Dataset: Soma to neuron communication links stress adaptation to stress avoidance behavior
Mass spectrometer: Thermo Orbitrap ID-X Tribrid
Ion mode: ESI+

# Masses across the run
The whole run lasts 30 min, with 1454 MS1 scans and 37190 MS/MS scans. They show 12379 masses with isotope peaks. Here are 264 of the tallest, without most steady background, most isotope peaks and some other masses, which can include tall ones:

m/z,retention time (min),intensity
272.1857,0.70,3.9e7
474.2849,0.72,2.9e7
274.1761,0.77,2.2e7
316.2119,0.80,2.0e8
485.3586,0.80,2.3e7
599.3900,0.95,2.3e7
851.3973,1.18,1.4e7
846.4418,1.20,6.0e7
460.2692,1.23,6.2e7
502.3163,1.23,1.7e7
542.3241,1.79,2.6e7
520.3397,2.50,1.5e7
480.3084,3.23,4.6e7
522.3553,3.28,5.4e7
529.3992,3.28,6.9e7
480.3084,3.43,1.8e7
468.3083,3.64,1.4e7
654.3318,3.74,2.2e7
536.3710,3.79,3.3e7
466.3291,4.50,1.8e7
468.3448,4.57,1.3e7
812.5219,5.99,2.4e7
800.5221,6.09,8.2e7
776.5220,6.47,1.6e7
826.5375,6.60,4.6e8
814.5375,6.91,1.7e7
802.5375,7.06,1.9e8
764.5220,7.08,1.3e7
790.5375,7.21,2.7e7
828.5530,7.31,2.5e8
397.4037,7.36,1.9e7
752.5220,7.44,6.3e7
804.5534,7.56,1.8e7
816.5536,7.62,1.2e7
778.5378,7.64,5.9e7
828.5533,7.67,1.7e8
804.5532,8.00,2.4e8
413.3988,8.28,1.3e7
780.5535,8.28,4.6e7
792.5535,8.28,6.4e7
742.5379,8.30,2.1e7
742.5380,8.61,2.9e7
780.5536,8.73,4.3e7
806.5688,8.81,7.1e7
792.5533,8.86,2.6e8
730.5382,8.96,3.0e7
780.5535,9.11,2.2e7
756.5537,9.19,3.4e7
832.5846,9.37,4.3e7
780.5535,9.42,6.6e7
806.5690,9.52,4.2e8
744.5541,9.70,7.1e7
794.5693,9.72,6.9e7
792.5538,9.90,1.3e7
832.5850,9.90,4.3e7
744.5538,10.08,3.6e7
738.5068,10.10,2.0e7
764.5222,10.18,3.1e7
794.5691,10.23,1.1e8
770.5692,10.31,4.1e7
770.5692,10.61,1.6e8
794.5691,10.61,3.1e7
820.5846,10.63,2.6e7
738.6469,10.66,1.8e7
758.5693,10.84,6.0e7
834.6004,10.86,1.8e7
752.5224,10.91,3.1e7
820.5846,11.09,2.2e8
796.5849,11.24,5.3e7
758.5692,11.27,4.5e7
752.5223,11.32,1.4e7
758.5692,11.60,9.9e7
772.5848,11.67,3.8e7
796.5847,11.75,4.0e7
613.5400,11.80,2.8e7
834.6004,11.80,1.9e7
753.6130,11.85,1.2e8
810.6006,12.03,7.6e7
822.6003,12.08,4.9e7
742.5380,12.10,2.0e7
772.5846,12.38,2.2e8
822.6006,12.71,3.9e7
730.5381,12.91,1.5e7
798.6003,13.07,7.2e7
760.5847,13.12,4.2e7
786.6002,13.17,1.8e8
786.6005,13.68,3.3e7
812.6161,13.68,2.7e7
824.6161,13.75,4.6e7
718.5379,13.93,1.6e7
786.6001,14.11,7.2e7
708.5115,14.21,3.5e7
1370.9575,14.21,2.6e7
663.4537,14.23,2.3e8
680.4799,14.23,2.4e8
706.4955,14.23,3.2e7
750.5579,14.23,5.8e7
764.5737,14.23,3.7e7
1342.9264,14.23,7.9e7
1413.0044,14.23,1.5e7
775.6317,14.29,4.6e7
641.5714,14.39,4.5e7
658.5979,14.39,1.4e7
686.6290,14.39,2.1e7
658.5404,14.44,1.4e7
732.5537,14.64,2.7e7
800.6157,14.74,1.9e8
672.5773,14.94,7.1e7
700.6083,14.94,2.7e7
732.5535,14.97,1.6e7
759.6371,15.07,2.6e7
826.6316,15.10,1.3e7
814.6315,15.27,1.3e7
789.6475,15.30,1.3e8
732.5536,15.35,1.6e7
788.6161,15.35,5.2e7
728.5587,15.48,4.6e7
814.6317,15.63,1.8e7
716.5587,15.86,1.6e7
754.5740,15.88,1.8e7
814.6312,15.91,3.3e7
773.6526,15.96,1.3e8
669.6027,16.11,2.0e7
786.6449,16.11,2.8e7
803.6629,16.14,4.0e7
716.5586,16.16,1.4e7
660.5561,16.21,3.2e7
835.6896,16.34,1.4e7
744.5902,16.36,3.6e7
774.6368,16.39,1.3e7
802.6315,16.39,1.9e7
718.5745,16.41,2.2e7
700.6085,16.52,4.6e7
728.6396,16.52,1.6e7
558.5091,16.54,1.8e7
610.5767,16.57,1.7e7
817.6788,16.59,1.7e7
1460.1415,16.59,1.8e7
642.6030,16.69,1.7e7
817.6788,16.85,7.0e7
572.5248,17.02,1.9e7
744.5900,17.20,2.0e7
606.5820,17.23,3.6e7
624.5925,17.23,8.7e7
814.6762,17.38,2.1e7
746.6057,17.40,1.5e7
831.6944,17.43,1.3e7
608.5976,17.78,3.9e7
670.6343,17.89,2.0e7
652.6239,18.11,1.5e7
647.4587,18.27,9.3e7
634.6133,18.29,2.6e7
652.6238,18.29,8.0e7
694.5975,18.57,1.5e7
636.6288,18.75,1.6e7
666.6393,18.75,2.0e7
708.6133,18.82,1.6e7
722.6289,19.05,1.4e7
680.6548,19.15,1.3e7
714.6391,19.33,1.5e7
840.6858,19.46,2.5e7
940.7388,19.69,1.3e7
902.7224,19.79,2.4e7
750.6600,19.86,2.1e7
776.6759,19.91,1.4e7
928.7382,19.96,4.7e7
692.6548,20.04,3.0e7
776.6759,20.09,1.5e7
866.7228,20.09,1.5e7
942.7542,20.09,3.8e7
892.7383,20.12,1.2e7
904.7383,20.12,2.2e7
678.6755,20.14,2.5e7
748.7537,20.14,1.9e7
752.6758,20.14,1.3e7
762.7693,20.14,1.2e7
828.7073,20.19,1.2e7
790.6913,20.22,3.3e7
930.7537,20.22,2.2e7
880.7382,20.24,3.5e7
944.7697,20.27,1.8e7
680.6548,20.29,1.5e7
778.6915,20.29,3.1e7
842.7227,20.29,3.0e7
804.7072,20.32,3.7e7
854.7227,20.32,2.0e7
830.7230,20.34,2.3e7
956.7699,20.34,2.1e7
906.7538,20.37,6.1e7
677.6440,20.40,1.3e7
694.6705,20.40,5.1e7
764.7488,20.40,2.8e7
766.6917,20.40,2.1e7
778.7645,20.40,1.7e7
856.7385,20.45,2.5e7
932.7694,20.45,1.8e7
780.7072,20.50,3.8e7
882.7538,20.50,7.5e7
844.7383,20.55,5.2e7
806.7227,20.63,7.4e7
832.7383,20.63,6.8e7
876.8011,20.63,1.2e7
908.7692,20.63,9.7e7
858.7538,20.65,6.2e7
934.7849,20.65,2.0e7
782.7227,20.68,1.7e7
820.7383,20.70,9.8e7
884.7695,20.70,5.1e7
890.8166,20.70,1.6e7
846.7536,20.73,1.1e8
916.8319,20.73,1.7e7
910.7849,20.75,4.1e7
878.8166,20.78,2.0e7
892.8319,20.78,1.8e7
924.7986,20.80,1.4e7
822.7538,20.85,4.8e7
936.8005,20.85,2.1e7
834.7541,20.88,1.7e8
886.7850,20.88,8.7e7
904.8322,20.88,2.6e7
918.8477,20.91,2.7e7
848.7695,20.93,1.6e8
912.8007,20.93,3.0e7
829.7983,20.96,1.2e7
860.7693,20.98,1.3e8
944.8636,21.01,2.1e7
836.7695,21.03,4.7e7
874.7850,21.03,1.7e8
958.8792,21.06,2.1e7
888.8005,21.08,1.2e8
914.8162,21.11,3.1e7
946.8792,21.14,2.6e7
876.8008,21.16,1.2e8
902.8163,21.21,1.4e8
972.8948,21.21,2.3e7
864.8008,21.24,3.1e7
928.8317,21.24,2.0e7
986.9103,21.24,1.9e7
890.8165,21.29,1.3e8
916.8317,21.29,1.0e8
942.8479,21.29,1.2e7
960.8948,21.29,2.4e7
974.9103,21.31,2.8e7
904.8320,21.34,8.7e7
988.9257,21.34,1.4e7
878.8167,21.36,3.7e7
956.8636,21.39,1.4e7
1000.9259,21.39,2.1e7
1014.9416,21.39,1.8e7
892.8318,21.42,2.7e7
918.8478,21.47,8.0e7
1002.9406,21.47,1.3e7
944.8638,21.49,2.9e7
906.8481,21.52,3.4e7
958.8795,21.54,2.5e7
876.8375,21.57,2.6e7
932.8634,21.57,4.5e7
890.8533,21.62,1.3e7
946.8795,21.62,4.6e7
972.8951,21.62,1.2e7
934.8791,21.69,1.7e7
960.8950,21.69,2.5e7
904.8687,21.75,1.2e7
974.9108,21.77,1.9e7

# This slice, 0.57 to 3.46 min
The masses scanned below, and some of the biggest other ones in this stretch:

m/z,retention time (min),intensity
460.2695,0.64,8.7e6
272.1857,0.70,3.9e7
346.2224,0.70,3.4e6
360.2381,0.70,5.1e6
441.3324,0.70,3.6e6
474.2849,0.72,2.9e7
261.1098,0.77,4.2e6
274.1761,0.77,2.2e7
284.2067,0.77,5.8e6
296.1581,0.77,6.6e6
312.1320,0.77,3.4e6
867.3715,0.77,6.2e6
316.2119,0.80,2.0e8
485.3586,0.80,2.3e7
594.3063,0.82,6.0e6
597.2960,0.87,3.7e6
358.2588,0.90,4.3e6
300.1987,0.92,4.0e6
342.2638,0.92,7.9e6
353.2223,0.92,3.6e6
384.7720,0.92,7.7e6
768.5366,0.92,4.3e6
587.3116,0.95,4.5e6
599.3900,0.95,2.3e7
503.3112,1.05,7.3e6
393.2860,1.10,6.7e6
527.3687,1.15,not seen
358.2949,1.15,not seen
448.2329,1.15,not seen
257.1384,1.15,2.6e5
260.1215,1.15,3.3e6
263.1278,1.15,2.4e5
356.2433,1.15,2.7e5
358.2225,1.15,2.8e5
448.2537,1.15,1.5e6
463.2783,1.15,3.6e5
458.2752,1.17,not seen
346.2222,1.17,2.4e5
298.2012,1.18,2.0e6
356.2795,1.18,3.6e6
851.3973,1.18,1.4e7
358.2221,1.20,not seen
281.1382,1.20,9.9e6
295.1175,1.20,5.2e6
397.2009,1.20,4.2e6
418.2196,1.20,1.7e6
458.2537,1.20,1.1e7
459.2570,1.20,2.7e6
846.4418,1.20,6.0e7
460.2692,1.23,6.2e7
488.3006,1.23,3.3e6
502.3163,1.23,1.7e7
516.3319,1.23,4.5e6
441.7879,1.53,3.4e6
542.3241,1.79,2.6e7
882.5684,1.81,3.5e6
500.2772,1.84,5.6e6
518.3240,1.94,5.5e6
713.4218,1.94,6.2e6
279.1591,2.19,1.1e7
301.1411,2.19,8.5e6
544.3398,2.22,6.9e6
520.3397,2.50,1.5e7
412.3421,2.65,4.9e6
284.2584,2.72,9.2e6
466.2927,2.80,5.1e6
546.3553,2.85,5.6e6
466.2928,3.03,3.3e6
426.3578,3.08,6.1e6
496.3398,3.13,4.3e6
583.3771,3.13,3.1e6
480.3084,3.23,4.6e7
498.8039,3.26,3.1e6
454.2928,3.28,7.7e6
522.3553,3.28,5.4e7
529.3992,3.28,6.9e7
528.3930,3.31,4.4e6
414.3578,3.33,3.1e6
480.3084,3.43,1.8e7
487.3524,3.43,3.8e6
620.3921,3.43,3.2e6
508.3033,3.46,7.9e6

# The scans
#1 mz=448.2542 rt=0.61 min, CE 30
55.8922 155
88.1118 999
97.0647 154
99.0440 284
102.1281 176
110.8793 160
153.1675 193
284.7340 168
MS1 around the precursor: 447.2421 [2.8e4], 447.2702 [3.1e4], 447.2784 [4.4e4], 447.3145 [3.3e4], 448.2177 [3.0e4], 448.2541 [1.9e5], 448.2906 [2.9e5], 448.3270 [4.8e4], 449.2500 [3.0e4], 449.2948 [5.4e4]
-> Composition C21H38NO9+; not identified further. This ion alone may not settle the call. Estimated probability 0.91.
Peaks:
  88.1118 = C5H14N+
  97.0647 = C6H9O+
  99.0440 = C5H7O2+
  102.1281 = C6H16N+

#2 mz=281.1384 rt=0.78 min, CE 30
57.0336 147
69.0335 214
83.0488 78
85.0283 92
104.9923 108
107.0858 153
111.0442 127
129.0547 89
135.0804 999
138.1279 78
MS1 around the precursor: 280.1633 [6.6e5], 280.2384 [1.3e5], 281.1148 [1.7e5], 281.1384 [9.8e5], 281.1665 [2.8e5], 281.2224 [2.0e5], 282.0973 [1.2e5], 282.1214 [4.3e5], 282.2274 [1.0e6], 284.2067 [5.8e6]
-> Composition C15H21O5+; not identified further. Estimated probability 1.00.
Peaks:
  57.0336 = C3H5O+
  69.0335 = C4H5O+
  83.0488 = C5H7O+
  85.0283 = C4H5O2+
  107.0858 = C8H11+
  111.0442 = C6H7O2+
  129.0547 = C6H9O3+
  135.0804 = C9H11O+
Chance of each structure for C15H22O6 [M+H-H2O]+:
  Cc1ccc(C2OC(CO)C(O)C(C(O)CO)O2)cc1C 0.27
  Cc1ccc(C2OCC(O)C(C(O)C(O)CO)O2)cc1C 0.09
  Cc1ccc(C2OCC(O)C(C(O)C(O)CO)O2)c(C)c1 0.07
  other 0.57

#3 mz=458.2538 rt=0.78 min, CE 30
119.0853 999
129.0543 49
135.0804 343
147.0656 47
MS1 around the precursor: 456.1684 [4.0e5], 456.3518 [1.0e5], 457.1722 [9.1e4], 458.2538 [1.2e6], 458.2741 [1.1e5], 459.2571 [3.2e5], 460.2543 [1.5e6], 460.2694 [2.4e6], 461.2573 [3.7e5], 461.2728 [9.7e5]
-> Candidate ion formulas, none certain: C26H36NO6+ 0.84. Under C26H36NO6+: peaks explained: 147.0656 C6H11O4+, 135.0804 C9H11O+, 129.0543 C6H9O3+, 119.0853 C9H11+. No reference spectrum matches.

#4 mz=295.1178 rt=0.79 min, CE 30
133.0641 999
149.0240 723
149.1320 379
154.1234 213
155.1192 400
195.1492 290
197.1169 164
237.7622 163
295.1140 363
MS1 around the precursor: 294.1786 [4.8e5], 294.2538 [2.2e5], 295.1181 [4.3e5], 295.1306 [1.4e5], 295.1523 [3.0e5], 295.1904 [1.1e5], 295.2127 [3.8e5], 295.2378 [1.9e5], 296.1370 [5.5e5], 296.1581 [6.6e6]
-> Best ion formula, uncertain: C15H19O6+. A better scan would help confirm this. Estimated probability 0.88. The spectrum may be mixed.
Peaks:
  133.0641 = C9H9O+
  149.0240 = C8H5O3+
  149.1320 = C11H17+
  197.1169 = C11H17O3+ (C4H2O3 lost)
  295.1140 = C15H19O6+ (precursor)

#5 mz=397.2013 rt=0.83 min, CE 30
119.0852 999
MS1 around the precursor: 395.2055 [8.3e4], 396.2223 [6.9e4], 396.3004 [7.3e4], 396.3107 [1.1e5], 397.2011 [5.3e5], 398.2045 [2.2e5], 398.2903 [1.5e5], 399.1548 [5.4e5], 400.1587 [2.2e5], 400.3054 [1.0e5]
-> Composition C24H29O5+; not identified further. A better scan would help confirm this. Estimated probability 0.94.
Peaks:
  119.0852 = C9H11+
Chance of each structure for C24H30O6 [M+H-H2O]+:
  Dimethyldibenzylidene sorbitol, Cc1ccc(C2OC3COC(c4ccc(C)c(C)c4)OC3C(C(O)CO)O2)cc1C 0.17
  Cc1ccc(C)c(C2OC3COC(c4cc(C)ccc4C)OC3C(C(O)CO)O2)c1 0.06
  other 0.77

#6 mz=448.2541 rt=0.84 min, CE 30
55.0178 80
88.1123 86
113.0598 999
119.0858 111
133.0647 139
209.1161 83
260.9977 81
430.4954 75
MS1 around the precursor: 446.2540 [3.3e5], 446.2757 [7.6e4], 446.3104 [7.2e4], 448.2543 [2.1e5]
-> Composition C21H38NO9+; not identified further. This ion alone may not settle the call. Estimated probability 0.92.
Peaks:
  55.0178 = C3H3O+
  88.1123 = C5H14N+
  113.0598 = C6H9O2+
  119.0858 = C9H11+
  133.0647 = C9H9O+
  209.1161 = C12H17O3+

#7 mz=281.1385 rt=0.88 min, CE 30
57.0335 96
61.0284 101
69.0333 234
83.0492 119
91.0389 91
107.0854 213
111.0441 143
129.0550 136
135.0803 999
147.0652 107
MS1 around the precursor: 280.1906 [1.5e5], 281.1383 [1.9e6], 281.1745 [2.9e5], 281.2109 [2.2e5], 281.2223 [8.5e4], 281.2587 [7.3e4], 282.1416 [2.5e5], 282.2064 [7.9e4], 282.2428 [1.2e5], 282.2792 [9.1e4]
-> Composition C15H21O5+; not identified further. Estimated probability 1.00.
Peaks:
  57.0335 = C3H5O+
  61.0284 = C2H5O2+
  69.0333 = C4H5O+
  83.0492 = C5H7O+
  91.0389 = C3H7O3+
  107.0854 = C8H11+
  111.0441 = C6H7O2+
  129.0550 = C6H9O3+
  135.0803 = C9H11O+
  147.0652 = C6H11O4+
Chance of each structure for C15H22O6 [M+H-H2O]+:
  Cc1ccc(C2OC(CO)C(O)C(C(O)CO)O2)cc1C 0.27
  Cc1ccc(C2OCC(O)C(C(O)C(O)CO)O2)cc1C 0.09
  Cc1ccc(C2OCC(O)C(C(O)C(O)CO)O2)c(C)c1 0.07
  other 0.57

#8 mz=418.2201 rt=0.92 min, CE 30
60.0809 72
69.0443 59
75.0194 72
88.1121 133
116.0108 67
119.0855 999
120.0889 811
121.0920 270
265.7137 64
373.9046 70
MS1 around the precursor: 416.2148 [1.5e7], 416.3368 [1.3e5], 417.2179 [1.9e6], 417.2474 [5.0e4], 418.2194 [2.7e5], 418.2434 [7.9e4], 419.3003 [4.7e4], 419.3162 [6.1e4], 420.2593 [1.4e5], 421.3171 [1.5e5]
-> Low-mass fragments fit 119.0855 C9H11+, 88.1121 C5H14N+, 69.0443 C3H5N2+, 60.0809 C3H10N+. Formula: undetermined. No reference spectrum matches.

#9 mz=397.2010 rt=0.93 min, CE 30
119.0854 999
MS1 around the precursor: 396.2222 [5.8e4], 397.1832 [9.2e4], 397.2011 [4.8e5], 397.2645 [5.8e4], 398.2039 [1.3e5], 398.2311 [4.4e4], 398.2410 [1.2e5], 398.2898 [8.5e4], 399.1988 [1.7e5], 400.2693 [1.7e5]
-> Best ion formula, uncertain: C24H29O5+. Estimated probability 0.72.
Peaks:
  119.0854 = C9H11+

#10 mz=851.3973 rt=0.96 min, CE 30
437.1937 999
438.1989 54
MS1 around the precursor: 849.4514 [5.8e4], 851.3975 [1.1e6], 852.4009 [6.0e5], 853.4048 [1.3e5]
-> Best ion formula, uncertain: C48H60NaO12+. Estimated probability 0.73.
Peaks:
  437.1937 = C24H30NaO6+

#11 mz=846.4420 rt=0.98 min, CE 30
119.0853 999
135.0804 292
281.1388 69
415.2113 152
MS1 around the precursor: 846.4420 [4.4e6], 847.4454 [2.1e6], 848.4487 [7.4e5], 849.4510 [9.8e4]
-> Best ion formula, uncertain: C48H64NO12+. This ion alone may not settle the call. Estimated probability 0.70.
Peaks:
  119.0853 = C9H11+
  135.0804 = C9H11O+
  281.1388 = C15H21O5+
  415.2113 = C24H31O6+

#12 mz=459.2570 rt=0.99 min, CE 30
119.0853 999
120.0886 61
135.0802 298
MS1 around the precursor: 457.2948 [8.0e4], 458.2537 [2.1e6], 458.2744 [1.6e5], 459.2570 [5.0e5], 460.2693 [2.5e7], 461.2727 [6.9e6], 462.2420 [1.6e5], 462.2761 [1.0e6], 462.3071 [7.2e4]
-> Low-mass fragments fit 135.0802 C9H11O+, 119.0853 C9H11+. Candidate ion formulas, none certain: C21H40NaO9+ 0.10. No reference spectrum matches.

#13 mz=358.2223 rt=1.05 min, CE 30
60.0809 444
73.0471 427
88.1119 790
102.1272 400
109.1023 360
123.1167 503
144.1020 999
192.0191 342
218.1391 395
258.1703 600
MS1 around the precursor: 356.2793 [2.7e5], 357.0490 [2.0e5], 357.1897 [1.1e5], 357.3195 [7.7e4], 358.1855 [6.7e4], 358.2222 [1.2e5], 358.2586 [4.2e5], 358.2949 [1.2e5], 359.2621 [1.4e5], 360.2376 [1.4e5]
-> Best ion formula, uncertain: C18H32NO6+. Estimated probability 0.69. The spectrum may be mixed.
Peaks:
  60.0809 = C3H10N+
  88.1119 = C5H14N+
  102.1272 = C6H16N+
  123.1167 = C9H15+
  144.1020 = C7H14NO2+
  218.1391 = C10H20NO4+
  258.1703 = C13H24NO4+

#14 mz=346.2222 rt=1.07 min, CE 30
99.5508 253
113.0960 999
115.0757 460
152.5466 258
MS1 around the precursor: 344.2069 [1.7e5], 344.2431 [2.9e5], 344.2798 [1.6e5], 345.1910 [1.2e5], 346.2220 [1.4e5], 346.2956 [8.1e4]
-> Best ion formula, uncertain: C17H32NO6+. Estimated probability 0.63.
Peaks:
  113.0960 = C7H13O+
  115.0757 = C6H11O2+

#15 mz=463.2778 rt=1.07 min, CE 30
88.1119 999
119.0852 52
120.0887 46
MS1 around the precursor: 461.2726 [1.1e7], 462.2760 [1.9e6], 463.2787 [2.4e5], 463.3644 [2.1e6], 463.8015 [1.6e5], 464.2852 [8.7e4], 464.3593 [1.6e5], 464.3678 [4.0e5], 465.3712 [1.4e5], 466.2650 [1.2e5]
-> Low-mass fragments fit 119.0852 C9H11+, 88.1119 C5H14N+. Formula: undetermined. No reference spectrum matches. The spectrum may be mixed.

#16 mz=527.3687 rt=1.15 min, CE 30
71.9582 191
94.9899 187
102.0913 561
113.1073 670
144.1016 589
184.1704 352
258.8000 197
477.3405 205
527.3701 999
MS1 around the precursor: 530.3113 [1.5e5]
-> C28H51N2O7+; most likely C28H50N2O7 as [M+H]+. No structure assigned. A better scan would help confirm this. Estimated probability 0.84.
Peaks:
  102.0913 = C5H12NO+
  113.1073 = C6H13N2+
  144.1016 = C7H14NO2+
  527.3701 = C28H51N2O7+ (precursor)
Chance of each structure for C28H50N2O7 [M+H]+:
  CC(=O)OCCN1C(C)(C)CC(OC(=O)CCC(=O)OC2CC(C)(C)N(CCO)C(C)(C)C2)CC1(C)C (in silico) 0.12
  other 0.88

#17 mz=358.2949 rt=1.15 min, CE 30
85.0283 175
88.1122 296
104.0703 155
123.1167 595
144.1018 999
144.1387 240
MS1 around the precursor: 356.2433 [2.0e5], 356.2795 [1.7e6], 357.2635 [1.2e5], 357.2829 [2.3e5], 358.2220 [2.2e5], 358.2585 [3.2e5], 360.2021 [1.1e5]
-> Composition C20H40NO4+; not identified further. Estimated probability 0.98. Likely class: Fatty Acyls.
Peaks:
  85.0283 = C4H5O2+
  88.1122 = C5H14N+
  104.0703 = C4H10NO2+
  123.1167 = C9H15+
  144.1018 = C7H14NO2+
  144.1387 = C8H18NO+

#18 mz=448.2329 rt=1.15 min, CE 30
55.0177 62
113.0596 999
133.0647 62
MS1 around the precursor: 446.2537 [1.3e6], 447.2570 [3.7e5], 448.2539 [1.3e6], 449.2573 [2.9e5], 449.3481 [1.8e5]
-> Best ion formula, uncertain: C24H34NO7+. Estimated probability 0.68.
Peaks:
  55.0177 = C3H3O+
  113.0596 = C6H9O2+
  133.0647 = C9H9O+

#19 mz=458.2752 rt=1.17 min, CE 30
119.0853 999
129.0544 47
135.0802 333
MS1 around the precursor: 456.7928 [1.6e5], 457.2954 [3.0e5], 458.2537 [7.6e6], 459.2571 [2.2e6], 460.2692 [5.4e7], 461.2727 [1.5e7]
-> Candidate ion formulas, none certain: C23H40NO8+ 0.82. Under C23H40NO8+: fragment formulas: 135.0802 C9H11O+, 129.0544 C6H9O3+, 119.0853 C9H11+. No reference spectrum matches.

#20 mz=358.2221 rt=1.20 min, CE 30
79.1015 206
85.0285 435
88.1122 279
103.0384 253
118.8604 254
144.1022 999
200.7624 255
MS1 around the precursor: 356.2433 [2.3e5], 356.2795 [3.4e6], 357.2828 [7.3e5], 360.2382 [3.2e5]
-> acylcarnitine; CAR 11:2;O2; C18H31NO6; [M+H]+.
Peaks:
  85.0285 = C4H5O2+
  88.1122 = C5H14N+
  103.0384 = C4H7O3+
  144.1022 = C7H14NO2+

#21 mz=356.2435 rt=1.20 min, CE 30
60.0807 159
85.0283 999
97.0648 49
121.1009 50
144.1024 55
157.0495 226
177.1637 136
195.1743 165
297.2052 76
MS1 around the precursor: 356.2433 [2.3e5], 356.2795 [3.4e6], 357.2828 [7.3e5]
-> Composition C19H34NO5+; not identified further. Estimated probability 1.00. Likely class: Fatty Acyls.
Peaks:
  60.0807 = C3H10N+
  85.0283 = C4H5O2+
  97.0648 = C6H9O+
  121.1009 = C9H13+
  144.1024 = C7H14NO2+
  157.0495 = C7H9O4+
  177.1637 = C13H21+
  195.1743 = C13H23O+
  297.2052 = C17H29O4+ (C2H5NO lost)

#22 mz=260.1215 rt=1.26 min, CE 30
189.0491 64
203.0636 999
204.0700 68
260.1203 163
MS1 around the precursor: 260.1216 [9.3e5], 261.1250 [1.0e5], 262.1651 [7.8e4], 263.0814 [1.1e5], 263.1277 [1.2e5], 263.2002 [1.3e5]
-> Candidate ion formulas, none certain: C14H18N3S+ 0.76. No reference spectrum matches.

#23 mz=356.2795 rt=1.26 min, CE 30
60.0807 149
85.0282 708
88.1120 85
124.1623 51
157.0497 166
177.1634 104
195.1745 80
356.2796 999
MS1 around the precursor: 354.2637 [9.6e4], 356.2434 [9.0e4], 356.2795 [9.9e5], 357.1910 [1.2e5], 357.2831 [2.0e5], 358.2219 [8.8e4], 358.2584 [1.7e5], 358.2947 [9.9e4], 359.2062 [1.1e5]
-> Composition C20H38NO4+; not identified further. Estimated probability 1.00.
Peaks:
  60.0807 = C3H10N+
  85.0282 = C4H5O2+
  88.1120 = C5H14N+
  157.0497 = C7H9O4+
  177.1634 = C13H21+
  195.1745 = C13H23O+
  356.2796 = C20H38NO4+ (precursor)

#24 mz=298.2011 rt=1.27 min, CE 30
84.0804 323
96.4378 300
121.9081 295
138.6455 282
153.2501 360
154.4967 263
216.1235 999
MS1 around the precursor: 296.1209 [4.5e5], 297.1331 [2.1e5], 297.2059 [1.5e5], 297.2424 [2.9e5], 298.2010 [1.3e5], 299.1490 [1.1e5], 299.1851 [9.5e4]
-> C16H28NO4+; most likely C16H27NO4 as [M+H]+. No structure assigned. Some main peaks are unassigned, so the spectrum may be mixed.

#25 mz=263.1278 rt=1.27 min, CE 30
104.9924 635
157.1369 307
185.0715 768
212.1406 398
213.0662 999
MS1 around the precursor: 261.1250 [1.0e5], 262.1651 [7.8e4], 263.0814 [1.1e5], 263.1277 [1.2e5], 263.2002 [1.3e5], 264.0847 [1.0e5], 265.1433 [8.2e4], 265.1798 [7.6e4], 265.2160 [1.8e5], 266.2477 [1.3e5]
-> Best ion formula, uncertain: C15H19O4+. A better scan would help confirm this. Some main peaks are unassigned, so the spectrum may be mixed. The spectrum may be mixed.

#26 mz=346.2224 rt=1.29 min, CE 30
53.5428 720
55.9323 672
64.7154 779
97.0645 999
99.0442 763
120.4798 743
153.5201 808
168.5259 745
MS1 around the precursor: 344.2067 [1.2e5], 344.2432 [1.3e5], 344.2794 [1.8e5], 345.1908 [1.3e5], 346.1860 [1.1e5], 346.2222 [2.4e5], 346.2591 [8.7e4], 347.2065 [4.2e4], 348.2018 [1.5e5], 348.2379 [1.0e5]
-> Best ion formula, uncertain: C17H32NO6+. Some main peaks are unassigned, so the spectrum may be mixed.

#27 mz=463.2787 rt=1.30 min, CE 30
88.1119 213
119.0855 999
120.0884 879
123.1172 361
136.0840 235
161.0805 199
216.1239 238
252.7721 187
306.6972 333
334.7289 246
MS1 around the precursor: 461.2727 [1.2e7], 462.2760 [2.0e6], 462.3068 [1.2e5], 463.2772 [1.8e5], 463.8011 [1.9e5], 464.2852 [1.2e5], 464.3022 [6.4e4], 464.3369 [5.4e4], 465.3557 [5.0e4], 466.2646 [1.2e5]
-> Low-mass fragments fit 161.0805 C7H13O4+, 119.0855 C9H11+, 88.1119 C5H14N+. Formula: undetermined. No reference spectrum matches. The spectrum may be mixed.

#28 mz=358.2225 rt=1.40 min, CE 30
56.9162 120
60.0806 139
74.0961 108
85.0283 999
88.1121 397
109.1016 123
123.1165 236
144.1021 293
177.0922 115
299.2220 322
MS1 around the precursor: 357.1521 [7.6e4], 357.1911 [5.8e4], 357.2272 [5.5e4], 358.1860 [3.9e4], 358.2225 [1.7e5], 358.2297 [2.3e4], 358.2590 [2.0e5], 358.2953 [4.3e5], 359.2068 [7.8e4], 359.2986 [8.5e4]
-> Composition C18H32NO6+; not identified further. Estimated probability 0.98.
Peaks:
  60.0806 = C3H10N+
  74.0961 = C4H12N+
  85.0283 = C4H5O2+
  88.1121 = C5H14N+
  109.1016 = C8H13+
  123.1165 = C9H15+
  144.1021 = C7H14NO2+
  299.2220 = C17H31O4+ (CHNO2 lost)

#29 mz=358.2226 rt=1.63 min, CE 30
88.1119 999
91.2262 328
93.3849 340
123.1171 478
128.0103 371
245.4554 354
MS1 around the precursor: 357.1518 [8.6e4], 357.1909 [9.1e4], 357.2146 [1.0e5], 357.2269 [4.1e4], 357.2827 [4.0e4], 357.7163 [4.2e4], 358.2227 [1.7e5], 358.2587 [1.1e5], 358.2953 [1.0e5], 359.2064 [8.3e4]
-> Best ion formula, uncertain: C18H32NO6+. A better scan would help confirm this. Estimated probability 0.77. The spectrum may be mixed.
Peaks:
  88.1119 = C5H14N+
  123.1171 = C9H15+
  128.0103 = C5H4O4+•

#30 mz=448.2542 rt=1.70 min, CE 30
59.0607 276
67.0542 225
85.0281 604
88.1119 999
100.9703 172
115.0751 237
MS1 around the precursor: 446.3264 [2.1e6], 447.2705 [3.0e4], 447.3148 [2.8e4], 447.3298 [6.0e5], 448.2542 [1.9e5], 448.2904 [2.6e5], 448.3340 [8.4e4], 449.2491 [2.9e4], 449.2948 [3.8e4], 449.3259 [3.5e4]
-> Best ion formula, uncertain: C21H38NO9+. This ion alone may not settle the call. Estimated probability 0.71. The spectrum may be mixed.
Peaks:
  67.0542 = C5H7+
  85.0281 = C4H5O2+
  88.1119 = C5H14N+
  115.0751 = C6H11O2+

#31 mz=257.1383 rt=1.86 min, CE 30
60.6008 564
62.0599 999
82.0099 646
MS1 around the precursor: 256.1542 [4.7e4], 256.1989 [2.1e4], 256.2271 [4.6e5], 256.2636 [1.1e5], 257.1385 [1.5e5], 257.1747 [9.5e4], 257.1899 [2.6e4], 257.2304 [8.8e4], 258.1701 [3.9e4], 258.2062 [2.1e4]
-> Composition C13H21O5+; not identified further. This ion alone may not settle the call. Some main peaks are unassigned, so the spectrum may be mixed. The spectrum may be mixed.

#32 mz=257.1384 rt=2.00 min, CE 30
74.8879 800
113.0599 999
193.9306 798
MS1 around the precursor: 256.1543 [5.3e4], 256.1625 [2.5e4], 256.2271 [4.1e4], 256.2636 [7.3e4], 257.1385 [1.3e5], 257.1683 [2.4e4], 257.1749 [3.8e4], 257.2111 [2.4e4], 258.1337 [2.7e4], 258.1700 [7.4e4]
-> Composition C13H21O5+; not identified further. This ion alone may not settle the call.

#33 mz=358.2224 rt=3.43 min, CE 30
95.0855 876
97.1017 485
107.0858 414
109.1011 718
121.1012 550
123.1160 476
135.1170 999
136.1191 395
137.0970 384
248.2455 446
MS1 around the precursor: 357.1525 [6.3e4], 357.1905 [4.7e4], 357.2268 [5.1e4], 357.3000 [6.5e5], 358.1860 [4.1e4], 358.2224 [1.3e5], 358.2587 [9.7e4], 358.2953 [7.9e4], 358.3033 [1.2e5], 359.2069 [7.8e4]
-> Best ion formula, uncertain: C18H32NO6+. Estimated probability 0.79. The spectrum may be mixed.
Peaks:
  95.0855 = C7H11+
  97.1017 = C7H13+
  107.0858 = C8H11+
  109.1011 = C8H13+
  121.1012 = C9H13+
  123.1160 = C9H15+
  135.1170 = C10H15+

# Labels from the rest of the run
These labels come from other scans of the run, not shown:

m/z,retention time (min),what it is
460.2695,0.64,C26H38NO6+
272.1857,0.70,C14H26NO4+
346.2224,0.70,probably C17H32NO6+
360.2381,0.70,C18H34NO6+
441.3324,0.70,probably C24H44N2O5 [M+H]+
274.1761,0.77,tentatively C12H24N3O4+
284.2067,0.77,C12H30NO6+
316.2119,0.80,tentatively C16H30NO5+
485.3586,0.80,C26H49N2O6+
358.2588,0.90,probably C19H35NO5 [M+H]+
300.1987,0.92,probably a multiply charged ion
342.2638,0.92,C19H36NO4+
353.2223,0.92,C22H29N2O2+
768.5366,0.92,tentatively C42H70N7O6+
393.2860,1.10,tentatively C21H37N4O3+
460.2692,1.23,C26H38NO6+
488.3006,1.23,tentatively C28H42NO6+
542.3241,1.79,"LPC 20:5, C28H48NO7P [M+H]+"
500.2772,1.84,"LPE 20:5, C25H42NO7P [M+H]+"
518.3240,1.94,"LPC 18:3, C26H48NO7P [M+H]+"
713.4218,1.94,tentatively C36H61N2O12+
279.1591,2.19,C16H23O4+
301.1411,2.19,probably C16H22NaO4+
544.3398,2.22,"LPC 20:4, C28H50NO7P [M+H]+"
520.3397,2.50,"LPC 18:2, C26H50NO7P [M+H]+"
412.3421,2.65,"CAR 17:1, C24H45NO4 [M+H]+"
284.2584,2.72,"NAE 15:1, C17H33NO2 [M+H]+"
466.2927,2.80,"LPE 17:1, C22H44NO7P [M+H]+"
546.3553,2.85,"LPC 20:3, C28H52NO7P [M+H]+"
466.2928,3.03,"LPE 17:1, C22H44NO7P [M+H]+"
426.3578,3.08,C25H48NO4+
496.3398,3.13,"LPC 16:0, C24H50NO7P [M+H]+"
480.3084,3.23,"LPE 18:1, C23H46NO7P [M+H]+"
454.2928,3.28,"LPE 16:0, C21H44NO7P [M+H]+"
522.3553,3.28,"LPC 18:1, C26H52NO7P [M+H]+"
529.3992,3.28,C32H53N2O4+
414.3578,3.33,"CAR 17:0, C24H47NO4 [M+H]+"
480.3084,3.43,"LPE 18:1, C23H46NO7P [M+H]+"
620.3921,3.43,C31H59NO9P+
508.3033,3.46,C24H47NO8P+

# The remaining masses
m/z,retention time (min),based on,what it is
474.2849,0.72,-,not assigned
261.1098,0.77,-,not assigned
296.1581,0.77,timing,probably [M+Na]+ of the molecule that gives 274.1761 (tentatively C12H23N3O4)
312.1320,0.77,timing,probably [M+K]+ of the molecule that gives 274.1761 (tentatively C12H23N3O4)
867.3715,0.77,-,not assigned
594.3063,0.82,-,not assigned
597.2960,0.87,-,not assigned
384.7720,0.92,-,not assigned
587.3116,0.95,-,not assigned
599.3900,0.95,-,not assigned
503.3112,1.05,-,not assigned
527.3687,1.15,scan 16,"probably C28H50N2O7 [M+H]+ (not in the survey scan, so doubtful)"
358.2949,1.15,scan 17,"C20H40NO4+ (not in the survey scan, so doubtful)"
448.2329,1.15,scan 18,"tentatively C24H34NO7+ (not in the survey scan, so doubtful)"
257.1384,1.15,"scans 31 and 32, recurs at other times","probably C13H21O5+ (the spectrum may be mixed) (perhaps background, or a peak's tail)"
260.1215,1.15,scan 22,not assigned
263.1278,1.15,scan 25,tentatively C15H19O4+ (the spectrum may be mixed)
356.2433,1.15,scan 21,C19H34NO5+
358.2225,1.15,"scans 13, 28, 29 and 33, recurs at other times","tentatively C18H32NO6+ (the spectrum may be mixed) (perhaps background, or a peak's tail)"
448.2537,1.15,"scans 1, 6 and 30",probably C21H38NO9+
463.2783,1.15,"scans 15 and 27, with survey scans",probably an isotope peak of 460.2692
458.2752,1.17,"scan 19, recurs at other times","not assigned (perhaps background, or a peak's tail)"
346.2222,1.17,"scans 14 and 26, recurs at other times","tentatively C17H32NO6+ (perhaps background, or a peak's tail)"
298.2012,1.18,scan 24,probably C16H27NO4 [M+H]+ (the spectrum may be mixed)
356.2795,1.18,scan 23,C20H38NO4+
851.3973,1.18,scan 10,tentatively C48H60NaO12+
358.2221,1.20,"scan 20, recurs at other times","CAR 11:2;O2, C18H31NO6 [M+H]+ (not in the survey scan, so doubtful) (perhaps background, or a peak's tail)"
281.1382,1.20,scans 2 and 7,C15H21O5+
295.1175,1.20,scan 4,tentatively C15H19O6+ (the spectrum may be mixed)
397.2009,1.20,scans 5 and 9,probably C24H29O5+
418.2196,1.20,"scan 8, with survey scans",probably an isotope peak of 415.2115
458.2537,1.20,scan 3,not assigned
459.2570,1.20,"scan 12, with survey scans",probably an isotope peak of 458.2537
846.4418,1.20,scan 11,tentatively C48H64NO12+
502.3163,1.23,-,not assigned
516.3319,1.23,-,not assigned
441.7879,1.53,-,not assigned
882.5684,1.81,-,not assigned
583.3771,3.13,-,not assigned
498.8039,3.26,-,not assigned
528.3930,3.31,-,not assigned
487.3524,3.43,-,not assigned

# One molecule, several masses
- At 0.77 min, 3 masses probably come from one molecule, C12H23N3O4: 274.1761 [M+H]+, 296.1581 [M+Na]+ and 312.1320 [M+K]+.